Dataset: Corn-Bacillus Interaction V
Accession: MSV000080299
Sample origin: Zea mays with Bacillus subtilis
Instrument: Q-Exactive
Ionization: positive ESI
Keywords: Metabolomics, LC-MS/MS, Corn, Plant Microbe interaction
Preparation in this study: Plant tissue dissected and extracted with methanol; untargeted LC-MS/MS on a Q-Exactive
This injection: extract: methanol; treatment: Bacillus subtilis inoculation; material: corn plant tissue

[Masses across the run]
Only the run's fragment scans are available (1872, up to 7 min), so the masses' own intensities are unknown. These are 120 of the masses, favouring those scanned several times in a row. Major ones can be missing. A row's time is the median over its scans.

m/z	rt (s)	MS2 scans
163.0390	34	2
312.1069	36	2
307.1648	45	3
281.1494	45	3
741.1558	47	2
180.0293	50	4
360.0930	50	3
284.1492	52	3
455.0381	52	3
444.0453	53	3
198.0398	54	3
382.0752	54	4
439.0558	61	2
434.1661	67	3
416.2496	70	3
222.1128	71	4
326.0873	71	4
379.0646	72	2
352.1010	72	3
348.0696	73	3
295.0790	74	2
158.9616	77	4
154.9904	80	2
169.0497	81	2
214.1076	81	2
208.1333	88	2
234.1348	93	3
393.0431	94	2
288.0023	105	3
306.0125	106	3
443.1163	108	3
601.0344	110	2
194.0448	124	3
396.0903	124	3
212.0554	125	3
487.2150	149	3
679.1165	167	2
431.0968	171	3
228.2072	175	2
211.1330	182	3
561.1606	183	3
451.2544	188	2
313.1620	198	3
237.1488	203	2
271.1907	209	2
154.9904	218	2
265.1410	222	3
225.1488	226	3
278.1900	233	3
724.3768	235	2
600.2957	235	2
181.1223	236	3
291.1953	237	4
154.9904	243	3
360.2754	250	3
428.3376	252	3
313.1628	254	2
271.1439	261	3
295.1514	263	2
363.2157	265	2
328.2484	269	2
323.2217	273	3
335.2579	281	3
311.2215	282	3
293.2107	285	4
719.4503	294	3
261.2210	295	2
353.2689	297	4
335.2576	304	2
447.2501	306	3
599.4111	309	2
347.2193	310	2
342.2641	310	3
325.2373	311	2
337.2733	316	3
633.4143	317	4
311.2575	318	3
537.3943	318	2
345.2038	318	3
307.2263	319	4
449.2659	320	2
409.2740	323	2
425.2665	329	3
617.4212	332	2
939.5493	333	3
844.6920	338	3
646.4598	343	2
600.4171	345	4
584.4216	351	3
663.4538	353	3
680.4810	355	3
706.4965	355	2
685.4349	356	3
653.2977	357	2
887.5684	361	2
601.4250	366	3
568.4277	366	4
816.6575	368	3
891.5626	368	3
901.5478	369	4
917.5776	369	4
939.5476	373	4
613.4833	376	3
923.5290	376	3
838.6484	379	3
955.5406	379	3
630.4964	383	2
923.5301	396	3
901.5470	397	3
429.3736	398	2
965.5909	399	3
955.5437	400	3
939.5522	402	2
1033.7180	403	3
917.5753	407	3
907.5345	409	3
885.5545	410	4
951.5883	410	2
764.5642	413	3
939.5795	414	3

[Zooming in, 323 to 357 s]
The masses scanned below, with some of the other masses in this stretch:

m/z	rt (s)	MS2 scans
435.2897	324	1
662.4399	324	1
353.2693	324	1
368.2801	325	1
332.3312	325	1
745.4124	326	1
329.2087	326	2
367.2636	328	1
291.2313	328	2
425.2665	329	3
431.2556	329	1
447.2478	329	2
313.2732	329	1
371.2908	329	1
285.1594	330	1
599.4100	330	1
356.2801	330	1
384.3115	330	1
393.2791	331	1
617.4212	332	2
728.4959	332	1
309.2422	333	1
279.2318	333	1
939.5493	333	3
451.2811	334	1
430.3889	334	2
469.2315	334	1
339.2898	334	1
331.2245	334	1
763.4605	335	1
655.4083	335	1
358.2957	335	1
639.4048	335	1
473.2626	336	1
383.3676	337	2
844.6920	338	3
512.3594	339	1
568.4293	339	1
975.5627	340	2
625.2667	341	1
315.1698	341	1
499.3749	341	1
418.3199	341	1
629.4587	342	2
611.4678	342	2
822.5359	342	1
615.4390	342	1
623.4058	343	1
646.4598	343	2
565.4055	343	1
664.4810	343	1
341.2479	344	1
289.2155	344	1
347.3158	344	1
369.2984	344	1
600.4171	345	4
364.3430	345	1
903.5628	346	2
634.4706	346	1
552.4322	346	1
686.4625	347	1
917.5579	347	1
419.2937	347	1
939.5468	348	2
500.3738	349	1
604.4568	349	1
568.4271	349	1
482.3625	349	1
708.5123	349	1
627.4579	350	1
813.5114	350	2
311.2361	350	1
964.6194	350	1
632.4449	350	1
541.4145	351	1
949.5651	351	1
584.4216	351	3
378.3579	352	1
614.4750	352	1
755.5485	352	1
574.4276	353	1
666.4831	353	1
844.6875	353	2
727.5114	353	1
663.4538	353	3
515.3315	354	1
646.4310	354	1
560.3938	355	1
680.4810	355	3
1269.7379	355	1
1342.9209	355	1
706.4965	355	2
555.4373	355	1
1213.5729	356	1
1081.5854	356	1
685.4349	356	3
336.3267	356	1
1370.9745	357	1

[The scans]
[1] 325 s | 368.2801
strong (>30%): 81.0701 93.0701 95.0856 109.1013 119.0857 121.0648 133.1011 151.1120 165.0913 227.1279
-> C21H38NO4+; most likely C21H34O4 as [M+NH4]+. No structure assigned. Likely class: Prenol lipids.
Peaks:
227.1279: C12H19O4+
165.0913: C10H13O2+
151.1120: C10H15O+
133.1011: C10H13+
121.0648: C8H9O+
119.0857: C9H11+
109.1013: C8H13+
95.0856: C7H11+
93.0701: C7H9+
81.0701: C6H9+

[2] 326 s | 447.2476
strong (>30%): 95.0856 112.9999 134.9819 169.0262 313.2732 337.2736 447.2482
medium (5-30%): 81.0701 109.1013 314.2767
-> Tentatively CCCCCCCCCCCCCCCC(=O)OCC(O)COP(=O)(O)OC or a related isomer (C20H41O7P, [M+Na]+). Likely class: Glycerophospholipids.
Structure candidates for C20H41O7P [M+Na]+, most likely first:
CCCCCCCCCCCCCCCC(=O)OCC(O)COP(=O)(O)OC, p=41%
CCCCCCCCCCCCCCCC(=O)OC(CO)COP(=O)(O)OC (in silico), p=3%
something else, p=56%
Peaks:
447.2482: precursor
313.2732: C19H37O3+
134.9819: CH5NaO4P+
109.1013: C8H13+
95.0856: C7H11+
81.0701: C6H9+

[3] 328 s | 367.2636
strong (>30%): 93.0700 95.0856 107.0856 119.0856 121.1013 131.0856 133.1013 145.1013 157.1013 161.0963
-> The ion is C25H35O2+. Likely class: Prenol lipids.
Structure candidates, most likely first:
CC(C=O)=CC=CC=C(C)C=CC=C(C)C=CC1C(C)=CC(O)CC1(C)C as [M+H]+, p=19%
CC(C=O)=CC=CC=C(C)C=CC=C(C)C=CC1(O)C(C)(C)CCCC1(C)O as [M+H-H2O]+, p=8%
something else, p=73%
Peaks:
161.0963: C11H13O+
157.1013: C12H13+
145.1013: C11H13+
133.1013: C10H13+
131.0856: C10H11+
121.1013: C9H13+
119.0856: C9H11+
107.0856: C8H11+
95.0856: C7H11+
93.0700: C7H9+

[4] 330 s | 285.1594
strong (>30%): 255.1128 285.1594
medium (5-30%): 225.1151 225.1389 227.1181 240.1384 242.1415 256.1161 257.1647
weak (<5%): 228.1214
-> C17H21N2O2+; most likely C17H20N2O2 as [M+H]+. No structure assigned.
Peaks:
285.1594: precursor
257.1647: C16H21N2O+
255.1128: C15H15N2O2+
240.1384: C16H18NO+
227.1181: C14H15N2O+
225.1389: C15H17N2+

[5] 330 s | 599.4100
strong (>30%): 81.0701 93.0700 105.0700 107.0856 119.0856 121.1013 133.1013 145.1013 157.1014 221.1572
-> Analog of Astaxanthin (CC(C=CC=C(C)C=CC1C(C)C(=O)C(=O)CC1(C)C)=CC=CC=C(C)C=CC=C(C)C=CC1C(C)C(=O)C(=O)CC1(C)C); mass difference +2.0157, +H2. (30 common, 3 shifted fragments) Likely C40H54O4, observed as [M+H]+. Treat the relationship as a lead only.
Peaks:
157.1014: C12H13+
145.1013: C11H13+
133.1013: C10H13+
121.1013: C9H13+
119.0856: C9H11+
107.0856: C8H11+
105.0700: C8H9+
93.0700: C7H9+
81.0701: C6H9+

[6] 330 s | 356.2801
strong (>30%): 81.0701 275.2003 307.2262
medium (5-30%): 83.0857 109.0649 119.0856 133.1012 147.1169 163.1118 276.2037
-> C20H38NO4+; most likely C20H34O4 as [M+NH4]+. No structure assigned.
Peaks:
307.2262: C19H31O3+
275.2003: C18H27O2+
163.1118: C11H15O+
147.1169: C11H15+
133.1012: C10H13+
119.0856: C9H11+
109.0649: C7H9O+
83.0857: C6H11+
81.0701: C6H9+

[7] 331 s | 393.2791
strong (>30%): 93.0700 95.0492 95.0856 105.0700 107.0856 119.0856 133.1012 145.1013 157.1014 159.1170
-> C27H37O2+; most likely C27H36O2 as [M+H]+. No structure assigned. Likely class: Prenol lipids.
Structure candidates for C27H36O2 [M+H]+, most likely first:
3-hydroxy-10'-apo-alpha-carotenal, CC(C=CC=O)=CC=CC=C(C)C=CC=C(C)C=CC1C(C)=CC(O)CC1(C)C, p=37%
something else, p=63%
Peaks:
159.1170: C12H15+
157.1014: C12H13+
145.1013: C11H13+
133.1012: C10H13+
119.0856: C9H11+
107.0856: C8H11+
105.0700: C8H9+
95.0856: C7H11+
95.0492: C6H7O+
93.0700: C7H9+

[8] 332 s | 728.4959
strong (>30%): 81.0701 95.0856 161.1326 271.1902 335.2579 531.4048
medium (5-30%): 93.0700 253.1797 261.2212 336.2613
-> Tentative composition C39H70NO11+.
Peaks:
531.4048: C33H55O5+
335.2579: C21H35O3+
271.1902: C15H27O4+
261.2212: C18H29O+
253.1797: C15H25O3+
161.1326: C12H17+
95.0856: C7H11+
93.0700: C7H9+
81.0701: C6H9+

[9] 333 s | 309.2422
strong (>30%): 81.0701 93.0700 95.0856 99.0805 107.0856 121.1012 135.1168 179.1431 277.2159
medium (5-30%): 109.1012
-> The ion is C19H33O3+. Likely class: Fatty Acyls.
Peaks:
277.2159: C18H29O2+
179.1431: C12H19O+
135.1168: C10H15+
121.1012: C9H13+
109.1012: C8H13+
107.0856: C8H11+
99.0805: C6H11O+
95.0856: C7H11+
93.0700: C7H9+
81.0701: C6H9+

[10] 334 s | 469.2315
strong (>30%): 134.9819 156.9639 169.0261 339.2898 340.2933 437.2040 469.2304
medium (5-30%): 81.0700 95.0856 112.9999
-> Appears at about the same time as scan 2, and together they fit one molecule, C20H41O7P, as [M+Na]+ there and [M+2Na-H]+ here. Going by this scan only: Mass differences fit CH4O to 437.2040. By mass alone: 95.0856 C7H11+, 81.0700 C6H9+. No formula scored well. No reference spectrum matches.

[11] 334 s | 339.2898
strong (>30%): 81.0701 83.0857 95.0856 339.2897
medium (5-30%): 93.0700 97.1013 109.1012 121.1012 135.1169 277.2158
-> The ion is C21H39O3+. Likely class: Glycerolipids.
Peaks:
339.2897: precursor
277.2158: C18H29O2+
135.1169: C10H15+
121.1012: C9H13+
109.1012: C8H13+
97.1013: C7H13+
95.0856: C7H11+
93.0700: C7H9+
83.0857: C6H11+
81.0701: C6H9+

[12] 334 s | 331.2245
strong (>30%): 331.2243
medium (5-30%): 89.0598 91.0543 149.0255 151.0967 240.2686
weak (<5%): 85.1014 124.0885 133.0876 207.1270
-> The ion is C19H32NaO3+. Likely class: Fatty Acyls. Another ion of the same compound would help confirm this.
Peaks:
331.2243: precursor
91.0543: C7H7+
85.1014: C6H13+

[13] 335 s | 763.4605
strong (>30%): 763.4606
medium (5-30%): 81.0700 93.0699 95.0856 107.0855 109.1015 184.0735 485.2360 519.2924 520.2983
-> By mass alone: 109.1015 C8H13+, 107.0855 C8H11+, 95.0856 C7H11+, 93.0699 C7H9+, 81.0700 C6H9+. No formula scored well. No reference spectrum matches.

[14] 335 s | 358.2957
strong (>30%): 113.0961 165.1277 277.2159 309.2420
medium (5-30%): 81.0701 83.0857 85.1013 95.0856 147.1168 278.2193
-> C20H40NO4+; most likely C20H36O4 as [M+NH4]+. No structure assigned.
Structure candidates for C20H36O4 [M+NH4]+, most likely first:
dimethyl (E)-octadec-9-enedioate, COC(=O)CCCCCCCC=CCCCCCCCC(=O)OC, p=10%
something else, p=90%
Peaks:
309.2420: C19H33O3+
277.2159: C18H29O2+
165.1277: C11H17O+
147.1168: C11H15+
113.0961: C7H13O+
95.0856: C7H11+
85.1013: C6H13+
83.0857: C6H11+
81.0701: C6H9+

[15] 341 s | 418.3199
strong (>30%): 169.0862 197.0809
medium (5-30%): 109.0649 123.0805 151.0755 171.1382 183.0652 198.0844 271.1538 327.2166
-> By mass alone: 171.1382 C10H19O2+. No formula scored well. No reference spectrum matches.

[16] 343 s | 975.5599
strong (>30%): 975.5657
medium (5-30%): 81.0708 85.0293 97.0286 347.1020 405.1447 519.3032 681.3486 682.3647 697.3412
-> By mass alone: 97.0286 C5H5O2+, 85.0293 C4H5O2+, 81.0708 C6H9+. No formula scored well. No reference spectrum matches.

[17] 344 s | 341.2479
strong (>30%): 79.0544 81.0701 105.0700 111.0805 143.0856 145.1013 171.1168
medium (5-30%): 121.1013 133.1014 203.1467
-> The ion is C23H33O2+.
Peaks:
171.1168: C13H15+
145.1013: C11H13+
143.0856: C11H11+
133.1014: C10H13+
121.1013: C9H13+
111.0805: C7H11O+
105.0700: C8H9+
81.0701: C6H9+
79.0544: C6H7+

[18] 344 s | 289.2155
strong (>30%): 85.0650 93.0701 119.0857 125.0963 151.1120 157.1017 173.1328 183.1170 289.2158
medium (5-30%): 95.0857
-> The ion is C19H29O2+.
Peaks:
289.2158: precursor
173.1328: C13H17+
157.1017: C12H13+
151.1120: C10H15O+
125.0963: C8H13O+
119.0857: C9H11+
95.0857: C7H11+
93.0701: C7H9+
85.0650: C5H9O+

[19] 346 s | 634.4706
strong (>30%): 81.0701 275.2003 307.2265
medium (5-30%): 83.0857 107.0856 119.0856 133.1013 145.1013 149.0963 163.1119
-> Tentative composition C37H64NO7+.
Peaks:
307.2265: C19H31O3+
275.2003: C18H27O2+
163.1119: C11H15O+
149.0963: C10H13O+
145.1013: C11H13+
133.1013: C10H13+
119.0856: C9H11+
107.0856: C8H11+
83.0857: C6H11+
81.0701: C6H9+

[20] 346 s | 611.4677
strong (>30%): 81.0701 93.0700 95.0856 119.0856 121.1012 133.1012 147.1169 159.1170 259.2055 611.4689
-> The ion is C39H63O5+.
Peaks:
611.4689: precursor
259.2055: C18H27O+
159.1170: C12H15+
147.1169: C11H15+
133.1012: C10H13+
121.1012: C9H13+
119.0856: C9H11+
95.0856: C7H11+
93.0700: C7H9+
81.0701: C6H9+

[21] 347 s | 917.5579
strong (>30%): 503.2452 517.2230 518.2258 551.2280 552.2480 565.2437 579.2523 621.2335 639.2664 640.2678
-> No formula scored well. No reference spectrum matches.

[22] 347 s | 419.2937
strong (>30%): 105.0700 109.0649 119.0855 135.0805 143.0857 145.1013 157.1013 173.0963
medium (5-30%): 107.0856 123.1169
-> Tentative composition C29H39O2+.
Peaks:
173.0963: C12H13O+
157.1013: C12H13+
145.1013: C11H13+
143.0857: C11H11+
135.0805: C9H11O+
123.1169: C9H15+
119.0855: C9H11+
109.0649: C7H9O+
107.0856: C8H11+
105.0700: C8H9+

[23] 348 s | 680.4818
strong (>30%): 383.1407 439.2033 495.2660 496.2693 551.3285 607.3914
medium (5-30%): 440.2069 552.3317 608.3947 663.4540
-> Likely Tris(2,4-di-tert-butylphenyl)phosphate, CC(C)(C)c1ccc(OP(=O)(Oc2ccc(C(C)(C)C)cc2C(C)(C)C)Oc2ccc(C(C)(C)C)cc2C(C)(C)C)c(C(C)(C)C)c1 (C42H63O4P, [M+NH4]+). Likely class: Organic phosphoric acids and derivatives.
Structure candidates for C42H63O4P [M+NH4]+, most likely first:
Tris(2,4-di-tert-butylphenyl)phosphate, CC(C)(C)c1ccc(OP(=O)(Oc2ccc(C(C)(C)C)cc2C(C)(C)C)Oc2ccc(C(C)(C)C)cc2C(C)(C)C)c(C(C)(C)C)c1, p=85%
something else, p=15%
Peaks:
663.4540: C42H64O4P+
607.3914: C38H56O4P+
551.3285: C34H48O4P+
495.2660: C30H40O4P+
439.2033: C26H32O4P+
383.1407: C22H24O4P+

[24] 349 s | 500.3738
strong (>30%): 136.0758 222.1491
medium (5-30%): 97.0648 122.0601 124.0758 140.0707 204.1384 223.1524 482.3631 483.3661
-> The ion is C31H50NO4+.
Peaks:
482.3631: C31H48NO3+
222.1491: C13H20NO2+
204.1384: C13H18NO+
140.0707: C7H10NO2+
136.0758: C8H10NO+
124.0758: C7H10NO+
122.0601: C7H8NO+
97.0648: C6H9O+

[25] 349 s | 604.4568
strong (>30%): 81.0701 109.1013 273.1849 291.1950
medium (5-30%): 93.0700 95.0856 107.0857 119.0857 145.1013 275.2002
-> Formula candidates: C36H62NO6+ 0.79. If right, neutral C36H58O6, [M+NH4]+. If C36H62NO6+: fragment formulas: 291.1950 C18H27O3+, 275.2002 C18H27O2+, 273.1849 C18H25O2+, 145.1013 C11H13+, 119.0857 C9H11+, 109.1013 C8H13+, 107.0857 C8H11+, 95.0856 C7H11+, 93.0700 C7H9+, 81.0701 C6H9+. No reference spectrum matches.

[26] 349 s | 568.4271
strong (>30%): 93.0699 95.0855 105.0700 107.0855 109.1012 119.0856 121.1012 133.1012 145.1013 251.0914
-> By mass alone: 145.1013 C11H13+, 133.1012 C10H13+, 121.1012 C9H13+, 119.0856 C9H11+, 109.1012 C8H13+, 107.0855 C8H11+, 105.0700 C8H9+, 95.0855 C7H11+, 93.0699 C7H9+. No formula scored well. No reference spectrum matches.

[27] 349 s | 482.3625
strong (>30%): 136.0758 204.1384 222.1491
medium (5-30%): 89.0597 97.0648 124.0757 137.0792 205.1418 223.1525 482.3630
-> Tentative composition C31H48NO3+. Another ion of the same compound would help confirm this.
Peaks:
482.3630: precursor
222.1491: C13H20NO2+
204.1384: C13H18NO+
136.0758: C8H10NO+
124.0757: C7H10NO+
97.0648: C6H9O+

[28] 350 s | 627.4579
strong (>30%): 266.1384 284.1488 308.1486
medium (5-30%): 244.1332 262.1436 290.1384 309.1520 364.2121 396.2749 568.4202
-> Tentative composition C34H63N2O8+.
Peaks:
568.4202: C32H58NO7+
396.2749: C22H38NO5+
308.1486: C16H22NO5+
290.1384: C16H20NO4+
284.1488: C14H22NO5+
266.1384: C14H20NO4+
262.1436: C15H20NO3+
244.1332: C15H18NO2+

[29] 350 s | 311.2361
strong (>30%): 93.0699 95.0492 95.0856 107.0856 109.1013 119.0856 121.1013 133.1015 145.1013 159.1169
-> The ion is C22H31O+.
Structure candidates, most likely first:
Desogestrel, C#CC1(O)CCC2C3CCC4=CCCCC4C3C(=C)CC21CC as [M+H]+, p=7%
CC(C=CC=C(C)C1=CC2=C(C)CCCC2(C)CCC1)=CC=O as [M+H]+, p=7%
CC(C=CC=C(C)C1=CC2=C(CCC1)CCCC2(C)C)=CC=O as [M+H]+, p=6%
CC12Cc3cocc3CC1CCC1C2CCC2(C)C1CCC2(C)O as [M+H-H2O]+, p=4%
something else, p=76%
Peaks:
159.1169: C12H15+
145.1013: C11H13+
133.1015: C10H13+
121.1013: C9H13+
119.0856: C9H11+
109.1013: C8H13+
107.0856: C8H11+
95.0856: C7H11+
95.0492: C6H7O+
93.0699: C7H9+

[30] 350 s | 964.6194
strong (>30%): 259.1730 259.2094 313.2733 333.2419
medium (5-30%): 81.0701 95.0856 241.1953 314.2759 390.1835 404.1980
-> By mass alone: 95.0856 C7H11+, 81.0701 C6H9+. No formula scored well. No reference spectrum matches.

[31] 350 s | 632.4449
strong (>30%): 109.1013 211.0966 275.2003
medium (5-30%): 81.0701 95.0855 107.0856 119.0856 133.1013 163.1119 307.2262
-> By mass alone: 163.1119 C11H15O+, 133.1013 C10H13+, 119.0856 C9H11+, 109.1013 C8H13+, 107.0856 C8H11+, 95.0855 C7H11+, 81.0701 C6H9+. No formula scored well. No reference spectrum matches.

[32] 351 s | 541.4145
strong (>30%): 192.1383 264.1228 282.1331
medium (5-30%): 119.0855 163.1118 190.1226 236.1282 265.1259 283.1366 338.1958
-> By mass alone: 119.0855 C9H11+. No formula scored well. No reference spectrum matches.

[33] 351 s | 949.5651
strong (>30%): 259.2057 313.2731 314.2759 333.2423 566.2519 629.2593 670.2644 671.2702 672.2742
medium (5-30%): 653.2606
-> No formula scored well. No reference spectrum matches.

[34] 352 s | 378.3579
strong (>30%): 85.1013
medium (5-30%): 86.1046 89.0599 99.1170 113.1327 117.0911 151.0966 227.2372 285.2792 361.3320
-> Tentatively 1-[1-(1-dodecoxypropan-2-yloxy)propan-2-yloxy]propan-2-ol, CCCCCCCCCCCCOCC(C)OCC(C)OCC(C)O or a related isomer (C21H44O4, [M+NH4]+). Likely class: Organooxygen compounds.
Peaks:
361.3320: C21H45O4+
285.2792: C18H37O2+
151.0966: C6H15O4+
117.0911: C6H13O2+
113.1327: C8H17+
99.1170: C7H15+
85.1013: C6H13+

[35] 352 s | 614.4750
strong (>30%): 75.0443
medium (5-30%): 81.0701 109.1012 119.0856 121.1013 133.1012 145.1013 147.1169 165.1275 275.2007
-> By mass alone: 165.1275 C11H17O+, 147.1169 C11H15+, 145.1013 C11H13+, 133.1012 C10H13+, 121.1013 C9H13+, 119.0856 C9H11+, 109.1012 C8H13+, 81.0701 C6H9+, 75.0443 C3H7O2+. Formula candidates: C33H64N3O7+ 0.17; C38H64NO5+ 0.16. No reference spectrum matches.

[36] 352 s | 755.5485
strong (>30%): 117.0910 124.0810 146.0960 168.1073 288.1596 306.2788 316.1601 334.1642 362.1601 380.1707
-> By mass alone: 146.0960 C10H12N+. No formula scored well. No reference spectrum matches.

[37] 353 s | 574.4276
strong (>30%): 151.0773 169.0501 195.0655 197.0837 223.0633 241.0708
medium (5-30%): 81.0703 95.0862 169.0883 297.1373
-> The ion is C31H60NO8+.
Peaks:
241.0708: C11H13O6+
197.0837: C13H11NO+•
195.0655: C10H11O4+
169.0883: C12H11N+•
169.0501: C8H9O4+
95.0862: C7H11+
81.0703: C6H9+

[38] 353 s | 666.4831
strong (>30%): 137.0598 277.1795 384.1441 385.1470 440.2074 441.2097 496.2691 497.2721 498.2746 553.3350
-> No formula scored well. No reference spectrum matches.

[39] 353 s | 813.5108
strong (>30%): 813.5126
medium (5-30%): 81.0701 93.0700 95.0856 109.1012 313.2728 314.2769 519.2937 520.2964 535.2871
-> By mass alone: 109.1012 C8H13+, 95.0856 C7H11+, 93.0700 C7H9+, 81.0701 C6H9+. No formula scored well. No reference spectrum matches.

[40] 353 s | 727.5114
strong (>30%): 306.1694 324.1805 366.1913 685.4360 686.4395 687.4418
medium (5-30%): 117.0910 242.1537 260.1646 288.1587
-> Tentative composition C40H73NO8P+. What was isolated is the M+1 isotope of that ion.

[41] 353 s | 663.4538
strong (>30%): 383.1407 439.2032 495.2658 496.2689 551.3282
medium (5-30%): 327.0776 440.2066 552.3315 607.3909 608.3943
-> Comes out with scan 23, and together they fit one molecule, C42H63O4P, as [M+NH4]+ there and [M+H]+ here. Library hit: Tris(2,4-di-tert-butylphenyl)phosphate; C42H63O4P; [M+H]+; CC(C)(C)c1ccc(OP(=O)(Oc2ccc(C(C)(C)C)cc2C(C)(C)C)Oc2ccc(C(C)(C)C)cc2C(C)(C)C)c(C(C)(C)C)c1. Compound class: Organic acids and derivatives > Organic phosphoric acids and derivatives.
Peaks:
607.3909: C38H56O4P+
551.3282: C34H48O4P+
495.2658: C30H40O4P+
439.2032: C26H32O4P+
383.1407: C22H24O4P+
327.0776: C18H16O4P+

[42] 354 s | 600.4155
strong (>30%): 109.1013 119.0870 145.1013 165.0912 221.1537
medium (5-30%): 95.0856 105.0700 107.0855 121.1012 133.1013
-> Tentative composition C40H55O4+. Likely class: Prenol lipids. What was isolated is the M+1 isotope of that ion.

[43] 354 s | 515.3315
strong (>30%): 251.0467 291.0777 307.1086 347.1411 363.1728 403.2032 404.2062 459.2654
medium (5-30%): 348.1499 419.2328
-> C31H48O4P+; most likely C31H47O4P as [M+H]+. No structure assigned.
Structure candidates for C31H47O4P [M+H]+, most likely first:
C=C(C)OP(=O)(Oc1ccc(C(C)(C)C)cc1C(C)(C)C)Oc1ccc(C(C)(C)C)cc1C(C)(C)C (in silico), p=15%
CC=COP(=O)(Oc1ccc(C(C)(C)C)cc1C(C)(C)C)Oc1ccc(C(C)(C)C)cc1C(C)(C)C (in silico), p=3%
something else, p=82%
Peaks:
459.2654: C27H40O4P+
419.2328: C24H36O4P+
403.2032: C23H32O4P+
363.1728: C20H28O4P+
348.1499: C19H25O4P+•
347.1411: C19H24O4P+
307.1086: C16H20O4P+
291.0777: C15H16O4P+
251.0467: C12H12O4P+

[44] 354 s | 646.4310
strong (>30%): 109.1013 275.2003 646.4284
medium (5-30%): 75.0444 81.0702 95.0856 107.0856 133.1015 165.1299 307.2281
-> Tentative composition C35H61NNaO8+. This scan alone may not settle the call.
Peaks:
646.4284: precursor
307.2281: C19H31O3+
275.2003: C18H27O2+
133.1015: C10H13+
109.1013: C8H13+
107.0856: C8H11+
95.0856: C7H11+
81.0702: C6H9+
75.0444: C3H7O2+

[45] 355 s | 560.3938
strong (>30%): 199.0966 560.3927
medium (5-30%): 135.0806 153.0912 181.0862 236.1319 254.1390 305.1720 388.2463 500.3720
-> C31H55NNaO6+; most likely C31H55NO6 as [M+Na]+. No structure assigned. This scan alone may not settle the call.
Peaks:
560.3927: precursor
500.3720: C29H51NNaO4+
388.2463: C21H35NNaO4+
305.1720: C16H26NaO4+
254.1390: C13H20NO4+
199.0966: C10H15O4+
181.0862: C10H13O3+
153.0912: C9H13O2+
135.0806: C9H11O+

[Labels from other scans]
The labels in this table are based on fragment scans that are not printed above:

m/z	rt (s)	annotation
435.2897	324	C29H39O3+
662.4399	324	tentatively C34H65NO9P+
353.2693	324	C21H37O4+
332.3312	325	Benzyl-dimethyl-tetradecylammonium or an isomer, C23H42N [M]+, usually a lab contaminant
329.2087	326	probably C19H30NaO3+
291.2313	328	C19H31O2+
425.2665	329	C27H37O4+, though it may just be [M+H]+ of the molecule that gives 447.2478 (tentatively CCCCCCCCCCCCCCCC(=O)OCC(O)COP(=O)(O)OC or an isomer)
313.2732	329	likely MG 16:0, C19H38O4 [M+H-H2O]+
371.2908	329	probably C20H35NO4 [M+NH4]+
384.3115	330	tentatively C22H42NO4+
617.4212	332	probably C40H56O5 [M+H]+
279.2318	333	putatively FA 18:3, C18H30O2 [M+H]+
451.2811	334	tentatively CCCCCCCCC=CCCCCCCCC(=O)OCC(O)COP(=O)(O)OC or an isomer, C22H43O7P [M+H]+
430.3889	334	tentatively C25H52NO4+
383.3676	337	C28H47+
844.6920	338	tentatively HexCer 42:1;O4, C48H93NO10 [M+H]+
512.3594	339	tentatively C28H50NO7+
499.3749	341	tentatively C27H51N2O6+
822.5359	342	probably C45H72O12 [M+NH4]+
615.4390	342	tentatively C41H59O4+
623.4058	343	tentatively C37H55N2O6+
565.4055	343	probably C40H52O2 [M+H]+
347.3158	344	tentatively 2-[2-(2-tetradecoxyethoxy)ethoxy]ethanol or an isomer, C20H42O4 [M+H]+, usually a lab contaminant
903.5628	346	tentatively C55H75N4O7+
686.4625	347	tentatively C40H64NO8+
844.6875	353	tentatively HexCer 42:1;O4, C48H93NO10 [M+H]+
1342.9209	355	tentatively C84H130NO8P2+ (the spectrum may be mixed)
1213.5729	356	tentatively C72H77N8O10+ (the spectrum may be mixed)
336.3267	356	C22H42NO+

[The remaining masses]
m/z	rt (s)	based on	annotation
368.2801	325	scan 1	probably C21H34O4 [M+NH4]+
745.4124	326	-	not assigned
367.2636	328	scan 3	C25H35O2+
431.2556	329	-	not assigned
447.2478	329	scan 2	tentatively CCCCCCCCCCCCCCCC(=O)OCC(O)COP(=O)(O)OC or an isomer, C20H41O7P [M+Na]+
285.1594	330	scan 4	probably C17H20N2O2 [M+H]+
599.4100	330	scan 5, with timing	probably [M+H-H2O]+ of the molecule that gives 617.4212 (C40H56O5)
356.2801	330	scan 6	probably C20H34O4 [M+NH4]+
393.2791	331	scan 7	probably C27H36O2 [M+H]+
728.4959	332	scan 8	tentatively C39H70NO11+
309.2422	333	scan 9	C19H33O3+
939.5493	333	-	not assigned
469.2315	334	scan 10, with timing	probably [M+2Na-H]+ of the molecule that gives 447.2478 (tentatively CCCCCCCCCCCCCCCC(=O)OCC(O)COP(=O)(O)OC or an isomer)
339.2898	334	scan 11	C21H39O3+
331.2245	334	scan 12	probably C19H32NaO3+
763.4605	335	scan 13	not assigned
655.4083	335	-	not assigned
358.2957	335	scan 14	probably C20H36O4 [M+NH4]+
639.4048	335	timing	probably [M+Na]+ of the molecule that gives 617.4212 (C40H56O5)
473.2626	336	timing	probably [M+Na]+ of the molecule that gives 451.2811 (tentatively CCCCCCCCC=CCCCCCCCC(=O)OCC(O)COP(=O)(O)OC or an isomer)
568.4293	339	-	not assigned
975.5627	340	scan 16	not assigned
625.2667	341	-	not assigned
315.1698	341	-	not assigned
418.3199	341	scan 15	not assigned
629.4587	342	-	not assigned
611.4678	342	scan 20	C39H63O5+
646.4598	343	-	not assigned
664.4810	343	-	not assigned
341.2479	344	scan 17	C23H33O2+
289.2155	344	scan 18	C19H29O2+
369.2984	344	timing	probably [M+Na]+ of the molecule that gives 347.3158 (tentatively 2-[2-(2-tetradecoxyethoxy)ethoxy]ethanol or an isomer), usually a lab contaminant
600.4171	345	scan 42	perhaps an isotope peak of C40H55O4+
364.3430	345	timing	probably [M+NH4]+ of the molecule that gives 347.3158 (tentatively 2-[2-(2-tetradecoxyethoxy)ethoxy]ethanol or an isomer), usually a lab contaminant
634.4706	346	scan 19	tentatively C37H64NO7+
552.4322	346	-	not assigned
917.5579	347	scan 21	not assigned
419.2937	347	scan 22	tentatively C29H39O2+
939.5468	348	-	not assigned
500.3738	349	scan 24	C31H50NO4+
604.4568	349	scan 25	not assigned
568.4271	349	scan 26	not assigned
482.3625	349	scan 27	tentatively C31H48NO3+
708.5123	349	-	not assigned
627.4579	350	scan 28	tentatively C34H63N2O8+
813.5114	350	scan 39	not assigned
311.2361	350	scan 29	C22H31O+
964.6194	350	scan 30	not assigned
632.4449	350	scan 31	not assigned
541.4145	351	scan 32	not assigned
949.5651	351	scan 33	not assigned
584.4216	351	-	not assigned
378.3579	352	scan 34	tentatively 1-[1-(1-dodecoxypropan-2-yloxy)propan-2-yloxy]propan-2-ol or an isomer, C21H44O4 [M+NH4]+, usually a lab contaminant
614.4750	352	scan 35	not assigned
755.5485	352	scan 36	not assigned
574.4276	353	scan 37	C31H60NO8+
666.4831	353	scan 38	not assigned
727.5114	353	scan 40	perhaps an isotope peak of C40H73NO8P+
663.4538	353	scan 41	putatively Tris(2,4-di-tert-butylphenyl)phosphate, C42H63O4P [M+H]+, usually a lab contaminant
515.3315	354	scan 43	probably C31H47O4P [M+H]+
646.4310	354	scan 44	tentatively C35H61NNaO8+
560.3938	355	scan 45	probably C31H55NO6 [M+Na]+
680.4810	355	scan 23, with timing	probably [M+NH4]+ of the molecule that gives 663.4538 (putatively Tris(2,4-di-tert-butylphenyl)phosphate), usually a lab contaminant
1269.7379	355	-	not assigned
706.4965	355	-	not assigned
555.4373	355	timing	probably [M+NH4]+ of the molecule that gives 560.3938 (C31H55NO6)
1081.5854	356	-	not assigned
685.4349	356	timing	probably [M+Na]+ of the molecule that gives 663.4538 (putatively Tris(2,4-di-tert-butylphenyl)phosphate), usually a lab contaminant
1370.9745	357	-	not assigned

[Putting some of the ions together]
- At 329 s, 2 masses probably come from one molecule, tentatively CCCCCCCCCCCCCCCC(=O)OCC(O)COP(=O)(O)OC or an isomer (C20H41O7P): 447.2478 [M+Na]+ and 469.2315 [M+2Na-H]+.
- At 332 s, 3 masses probably come from one molecule, C40H56O5: 617.4212 [M+H]+, 639.4048 [M+Na]+ and 599.4100 [M+H-H2O]+.
- At 334 s, 2 masses probably come from one molecule, tentatively CCCCCCCCC=CCCCCCCCC(=O)OCC(O)COP(=O)(O)OC or an isomer (C22H43O7P): 451.2811 [M+H]+ and 473.2626 [M+Na]+.
- At 344 s, 3 masses probably come from one molecule, tentatively 2-[2-(2-tetradecoxyethoxy)ethoxy]ethanol or an isomer (C20H42O4), usually a lab contaminant: 347.3158 [M+H]+, 369.2984 [M+Na]+ and 364.3430 [M+NH4]+.
- At 353 s, 3 masses probably come from one molecule, putatively Tris(2,4-di-tert-butylphenyl)phosphate (C42H63O4P), usually a lab contaminant: 663.4538 [M+H]+, 685.4349 [M+Na]+ and 680.4810 [M+NH4]+.
- At 355 s, 2 masses probably come from one molecule, C31H55NO6: 560.3938 [M+Na]+ and 555.4373 [M+NH4]+.